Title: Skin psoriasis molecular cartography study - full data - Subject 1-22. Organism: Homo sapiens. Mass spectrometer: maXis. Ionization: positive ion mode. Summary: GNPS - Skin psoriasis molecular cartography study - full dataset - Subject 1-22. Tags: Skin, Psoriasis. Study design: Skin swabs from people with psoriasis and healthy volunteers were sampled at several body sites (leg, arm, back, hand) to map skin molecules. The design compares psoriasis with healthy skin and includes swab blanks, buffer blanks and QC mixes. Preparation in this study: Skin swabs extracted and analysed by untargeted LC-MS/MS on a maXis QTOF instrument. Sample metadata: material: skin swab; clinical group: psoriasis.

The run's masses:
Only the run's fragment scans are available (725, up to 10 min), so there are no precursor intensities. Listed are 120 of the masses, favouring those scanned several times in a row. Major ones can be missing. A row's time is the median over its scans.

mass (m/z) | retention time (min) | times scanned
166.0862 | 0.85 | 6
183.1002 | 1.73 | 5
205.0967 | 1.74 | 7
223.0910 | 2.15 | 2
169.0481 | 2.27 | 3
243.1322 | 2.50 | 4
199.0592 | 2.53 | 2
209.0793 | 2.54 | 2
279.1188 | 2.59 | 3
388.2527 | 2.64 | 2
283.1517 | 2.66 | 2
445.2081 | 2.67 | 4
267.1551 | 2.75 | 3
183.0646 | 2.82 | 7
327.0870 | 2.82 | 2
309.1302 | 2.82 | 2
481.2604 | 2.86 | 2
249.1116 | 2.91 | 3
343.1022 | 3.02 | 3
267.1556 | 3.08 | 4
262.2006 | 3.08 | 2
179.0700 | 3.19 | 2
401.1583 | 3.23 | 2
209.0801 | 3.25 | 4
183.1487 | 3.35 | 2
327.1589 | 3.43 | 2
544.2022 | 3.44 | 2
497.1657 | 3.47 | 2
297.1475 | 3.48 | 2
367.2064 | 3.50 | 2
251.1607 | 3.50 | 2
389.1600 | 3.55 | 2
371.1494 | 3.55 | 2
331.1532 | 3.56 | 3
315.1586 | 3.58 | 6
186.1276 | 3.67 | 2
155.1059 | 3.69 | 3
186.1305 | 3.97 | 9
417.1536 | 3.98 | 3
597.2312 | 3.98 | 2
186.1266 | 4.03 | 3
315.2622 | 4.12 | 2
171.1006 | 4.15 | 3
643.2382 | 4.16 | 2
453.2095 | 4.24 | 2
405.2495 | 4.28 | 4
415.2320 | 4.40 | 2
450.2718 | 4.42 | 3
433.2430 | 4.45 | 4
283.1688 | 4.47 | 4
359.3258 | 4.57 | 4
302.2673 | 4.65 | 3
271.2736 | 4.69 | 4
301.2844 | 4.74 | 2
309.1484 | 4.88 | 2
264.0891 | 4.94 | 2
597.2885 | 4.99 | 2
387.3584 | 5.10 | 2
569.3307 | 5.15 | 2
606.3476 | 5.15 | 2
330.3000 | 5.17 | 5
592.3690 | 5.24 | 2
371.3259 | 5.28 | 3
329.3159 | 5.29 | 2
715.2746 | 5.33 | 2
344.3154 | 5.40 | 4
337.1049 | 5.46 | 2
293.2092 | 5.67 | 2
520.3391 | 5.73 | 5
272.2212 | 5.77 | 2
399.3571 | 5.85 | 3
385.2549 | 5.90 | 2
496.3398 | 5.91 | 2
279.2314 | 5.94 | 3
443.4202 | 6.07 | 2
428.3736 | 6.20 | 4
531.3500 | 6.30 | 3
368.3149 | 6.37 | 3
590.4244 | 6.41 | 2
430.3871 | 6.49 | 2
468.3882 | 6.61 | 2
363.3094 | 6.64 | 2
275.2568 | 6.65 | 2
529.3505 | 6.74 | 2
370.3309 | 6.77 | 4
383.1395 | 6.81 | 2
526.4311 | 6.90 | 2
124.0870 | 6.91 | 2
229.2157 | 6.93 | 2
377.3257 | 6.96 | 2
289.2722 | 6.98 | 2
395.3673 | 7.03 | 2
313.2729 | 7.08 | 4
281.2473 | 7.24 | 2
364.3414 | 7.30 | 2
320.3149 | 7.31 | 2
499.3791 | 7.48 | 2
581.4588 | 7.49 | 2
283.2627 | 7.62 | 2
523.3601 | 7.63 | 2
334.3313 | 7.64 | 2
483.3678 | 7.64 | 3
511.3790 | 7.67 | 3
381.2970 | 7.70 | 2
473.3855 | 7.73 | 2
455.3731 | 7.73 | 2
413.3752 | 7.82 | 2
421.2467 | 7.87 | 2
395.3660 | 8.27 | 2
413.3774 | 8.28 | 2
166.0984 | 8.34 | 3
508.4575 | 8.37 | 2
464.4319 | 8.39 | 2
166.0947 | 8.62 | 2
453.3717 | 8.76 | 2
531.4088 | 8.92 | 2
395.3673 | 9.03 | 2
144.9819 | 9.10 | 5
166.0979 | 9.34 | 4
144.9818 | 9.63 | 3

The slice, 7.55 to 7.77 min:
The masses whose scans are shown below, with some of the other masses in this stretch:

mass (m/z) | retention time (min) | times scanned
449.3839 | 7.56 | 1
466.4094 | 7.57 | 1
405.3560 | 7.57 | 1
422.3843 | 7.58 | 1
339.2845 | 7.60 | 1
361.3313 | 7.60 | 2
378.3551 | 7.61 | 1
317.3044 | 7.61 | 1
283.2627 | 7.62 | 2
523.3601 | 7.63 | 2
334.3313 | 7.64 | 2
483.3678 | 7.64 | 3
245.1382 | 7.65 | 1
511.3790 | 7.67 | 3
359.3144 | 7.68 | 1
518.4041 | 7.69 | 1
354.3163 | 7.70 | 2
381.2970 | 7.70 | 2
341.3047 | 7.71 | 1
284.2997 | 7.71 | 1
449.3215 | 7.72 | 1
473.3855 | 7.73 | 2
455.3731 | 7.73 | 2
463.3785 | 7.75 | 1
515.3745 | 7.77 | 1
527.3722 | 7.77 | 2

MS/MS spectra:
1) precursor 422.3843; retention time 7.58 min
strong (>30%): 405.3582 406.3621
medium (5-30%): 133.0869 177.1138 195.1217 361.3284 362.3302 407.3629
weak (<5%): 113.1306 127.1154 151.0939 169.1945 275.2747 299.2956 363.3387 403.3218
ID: Assigned product ions: 405.3582 C23H49O5+, 361.3284 C21H45O4+, 195.1217 C8H19O5+. Tentatively 2-[2-[2-(2-pentadecoxyethoxy)ethoxy]ethoxy]ethanol, CCCCCCCCCCCCCCCOCCOCCOCCOCCO or a related isomer (C23H48O5, [M+NH4]+). Confidence 0.63. Likely class: Organooxygen compounds.

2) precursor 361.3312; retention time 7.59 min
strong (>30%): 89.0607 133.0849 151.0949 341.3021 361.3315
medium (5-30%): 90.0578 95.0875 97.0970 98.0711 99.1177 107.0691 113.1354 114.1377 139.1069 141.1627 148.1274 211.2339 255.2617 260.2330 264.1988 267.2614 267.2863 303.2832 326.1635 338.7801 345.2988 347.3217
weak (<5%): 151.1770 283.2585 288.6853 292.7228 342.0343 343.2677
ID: Assigned product ions: 141.1627 C10H21+, 107.0691 C4H11O3+. Likely formula C21H44O4 ([M+H]+, ion C21H45O4+).

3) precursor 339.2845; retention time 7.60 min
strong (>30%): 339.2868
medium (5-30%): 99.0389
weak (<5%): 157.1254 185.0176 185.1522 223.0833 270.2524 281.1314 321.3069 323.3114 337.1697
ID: Best ion formula, uncertain: C19H40NaO3+. Another ion of the same compound would help confirm this.

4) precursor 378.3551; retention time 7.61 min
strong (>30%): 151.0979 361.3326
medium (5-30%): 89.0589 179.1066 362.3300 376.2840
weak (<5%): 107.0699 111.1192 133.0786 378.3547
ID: Elutes with scan 2, and the two masses fit one molecule, C21H44O4, as [M+H]+ there and [M+NH4]+ here. That would make the ion C21H48NO4+.

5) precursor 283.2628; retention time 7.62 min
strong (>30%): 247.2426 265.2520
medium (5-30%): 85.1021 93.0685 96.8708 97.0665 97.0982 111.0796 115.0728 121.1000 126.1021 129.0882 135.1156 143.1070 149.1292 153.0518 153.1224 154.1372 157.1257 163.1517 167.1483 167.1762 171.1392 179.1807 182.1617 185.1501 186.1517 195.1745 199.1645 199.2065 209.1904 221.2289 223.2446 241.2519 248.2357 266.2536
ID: Fragments: 265.2520 C18H33O+, 247.2426 C18H31+, 135.1156 C10H15+. Likely formula C18H34O2 ([M+H]+, ion C18H35O2+). Confidence 0.79. Likely class: Fatty Acyls.

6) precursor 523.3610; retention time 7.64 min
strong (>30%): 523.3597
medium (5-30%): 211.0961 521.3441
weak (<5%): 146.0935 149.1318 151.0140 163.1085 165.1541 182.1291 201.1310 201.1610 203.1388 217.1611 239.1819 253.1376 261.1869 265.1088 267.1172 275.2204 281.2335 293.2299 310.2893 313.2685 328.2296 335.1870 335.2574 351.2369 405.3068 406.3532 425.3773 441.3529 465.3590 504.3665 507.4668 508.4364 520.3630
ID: Best ion formula, uncertain: C28H52NaO7+. A better scan would help confirm this.

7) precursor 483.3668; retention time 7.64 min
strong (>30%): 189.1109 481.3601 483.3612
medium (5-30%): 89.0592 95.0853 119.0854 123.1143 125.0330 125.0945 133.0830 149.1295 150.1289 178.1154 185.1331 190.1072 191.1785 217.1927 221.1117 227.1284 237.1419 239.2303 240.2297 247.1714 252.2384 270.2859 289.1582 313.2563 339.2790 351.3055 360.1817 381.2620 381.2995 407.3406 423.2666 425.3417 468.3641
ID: Fragments with one fitting formula: 119.0854 C9H11+, 95.0853 C7H11+, 89.0592 C4H9O2+. Commonly read as 89.0592 (polyethylene glycol unit), though other structures fit.

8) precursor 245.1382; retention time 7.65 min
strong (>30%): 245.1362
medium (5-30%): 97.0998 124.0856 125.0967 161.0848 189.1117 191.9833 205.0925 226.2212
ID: Ion formula C12H21O5+; adduct and structure open. Possibly formed in the source.

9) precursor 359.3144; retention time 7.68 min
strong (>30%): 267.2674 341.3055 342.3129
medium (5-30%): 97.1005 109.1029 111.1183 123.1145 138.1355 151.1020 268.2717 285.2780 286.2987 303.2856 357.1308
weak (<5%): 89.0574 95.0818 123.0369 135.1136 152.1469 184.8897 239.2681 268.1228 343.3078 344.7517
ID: Likely the lipid MG 18:0 (C21H42O4, [M+H]+). A better scan would help confirm this. Confidence 0.75.

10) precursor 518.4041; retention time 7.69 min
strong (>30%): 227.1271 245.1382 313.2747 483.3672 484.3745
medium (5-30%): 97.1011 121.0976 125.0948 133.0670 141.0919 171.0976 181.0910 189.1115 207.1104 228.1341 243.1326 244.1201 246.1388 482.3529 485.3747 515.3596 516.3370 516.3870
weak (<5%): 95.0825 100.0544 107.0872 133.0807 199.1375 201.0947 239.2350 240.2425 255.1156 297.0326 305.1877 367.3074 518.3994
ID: Fragments: 483.3672 C28H51O6+, 245.1382 C12H21O5+, 227.1271 C12H19O4+. Best ion formula, uncertain: C28H56NO7+.

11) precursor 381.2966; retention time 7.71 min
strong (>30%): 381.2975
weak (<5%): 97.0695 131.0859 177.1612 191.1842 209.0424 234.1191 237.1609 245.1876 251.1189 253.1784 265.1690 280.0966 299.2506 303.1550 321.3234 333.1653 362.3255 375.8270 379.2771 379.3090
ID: Elutes with scan 9, and together they fit one molecule, C21H42O4, as [M+H]+ there and [M+Na]+ here. So this ion is probably C21H42NaO4+.

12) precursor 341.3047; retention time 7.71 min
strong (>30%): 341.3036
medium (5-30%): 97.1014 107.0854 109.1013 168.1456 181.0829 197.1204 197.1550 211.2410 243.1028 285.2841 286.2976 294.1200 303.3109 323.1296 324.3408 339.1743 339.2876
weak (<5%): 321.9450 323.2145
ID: Assigned ions: 211.2410 C15H31+, 109.1013 C8H13+, 107.0854 C8H11+, 97.1014 C7H13+. Best ion formula, uncertain: C21H41O3+.

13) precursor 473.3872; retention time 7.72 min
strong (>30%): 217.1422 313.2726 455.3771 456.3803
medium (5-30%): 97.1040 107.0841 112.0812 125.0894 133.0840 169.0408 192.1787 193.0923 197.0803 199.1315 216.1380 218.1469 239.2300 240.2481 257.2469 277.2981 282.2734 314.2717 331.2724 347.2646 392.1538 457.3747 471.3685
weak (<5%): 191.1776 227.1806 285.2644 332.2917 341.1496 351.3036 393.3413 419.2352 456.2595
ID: Best ion formula, uncertain: C27H53O6+. A better scan would help confirm this.

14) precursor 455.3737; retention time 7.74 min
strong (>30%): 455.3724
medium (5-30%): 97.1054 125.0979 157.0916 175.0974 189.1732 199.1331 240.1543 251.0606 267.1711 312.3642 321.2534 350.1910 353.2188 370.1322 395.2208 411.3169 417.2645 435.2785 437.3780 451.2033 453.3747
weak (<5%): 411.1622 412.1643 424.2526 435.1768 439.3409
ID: Ion formula C27H51O5+; adduct and structure open. Another ion of the same compound would help confirm this.

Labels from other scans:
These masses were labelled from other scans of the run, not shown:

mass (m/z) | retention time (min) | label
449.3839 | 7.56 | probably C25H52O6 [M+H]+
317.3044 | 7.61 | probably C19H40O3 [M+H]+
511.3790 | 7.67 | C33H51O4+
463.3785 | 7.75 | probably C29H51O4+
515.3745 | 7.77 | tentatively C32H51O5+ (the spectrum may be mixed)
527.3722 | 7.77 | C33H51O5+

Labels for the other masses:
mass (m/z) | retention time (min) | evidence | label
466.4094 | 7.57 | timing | probably [M+NH4]+ of the molecule that gives 449.3839 (C25H52O6)
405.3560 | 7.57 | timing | probably [M+H]+ of the molecule that gives 422.3843 (C23H48O5), usually a lab contaminant
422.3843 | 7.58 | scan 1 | tentatively 2-[2-[2-(2-pentadecoxyethoxy)ethoxy]ethoxy]ethanol or an isomer, C23H48O5 [M+NH4]+, usually a lab contaminant
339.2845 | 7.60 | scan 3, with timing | probably [M+Na]+ of the molecule that gives 317.3044 (C19H40O3)
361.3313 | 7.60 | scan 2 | probably C21H44O4 [M+H]+
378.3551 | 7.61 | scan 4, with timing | probably [M+NH4]+ of the molecule that gives 361.3313 (C21H44O4)
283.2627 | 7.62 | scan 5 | probably C18H34O2 [M+H]+
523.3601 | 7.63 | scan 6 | tentatively C28H52NaO7+
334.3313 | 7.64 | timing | probably [M+NH4]+ of the molecule that gives 317.3044 (C19H40O3)
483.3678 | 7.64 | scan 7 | not assigned
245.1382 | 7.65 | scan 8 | probably C12H21O5+
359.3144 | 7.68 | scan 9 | likely MG 18:0, C21H42O4 [M+H]+
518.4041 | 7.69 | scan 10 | tentatively C28H56NO7+
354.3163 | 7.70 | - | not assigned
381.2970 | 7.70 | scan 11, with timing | probably [M+Na]+ of the molecule that gives 359.3144 (likely MG 18:0)
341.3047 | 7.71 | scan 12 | tentatively C21H41O3+
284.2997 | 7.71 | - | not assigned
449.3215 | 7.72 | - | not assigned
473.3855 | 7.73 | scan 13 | tentatively C27H53O6+
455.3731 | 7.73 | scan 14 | probably C27H51O5+

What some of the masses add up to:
- At 7.56 min, 2 masses probably come from one molecule, C25H52O6: 449.3839 [M+H]+ and 466.4094 [M+NH4]+.
- At 7.58 min, 2 masses probably come from one molecule, tentatively 2-[2-[2-(2-pentadecoxyethoxy)ethoxy]ethoxy]ethanol or an isomer (C23H48O5), usually a lab contaminant: 422.3843 [M+NH4]+ and 405.3560 [M+H]+.
- At 7.60 min, 2 masses probably come from one molecule, C21H44O4: 361.3313 [M+H]+ and 378.3551 [M+NH4]+.
- At 7.61 min, 3 masses probably come from one molecule, C19H40O3: 317.3044 [M+H]+, 339.2845 [M+Na]+ and 334.3313 [M+NH4]+.
- At 7.68 min, 2 masses probably come from one molecule, likely MG 18:0 (C21H42O4): 359.3144 [M+H]+ and 381.2970 [M+Na]+.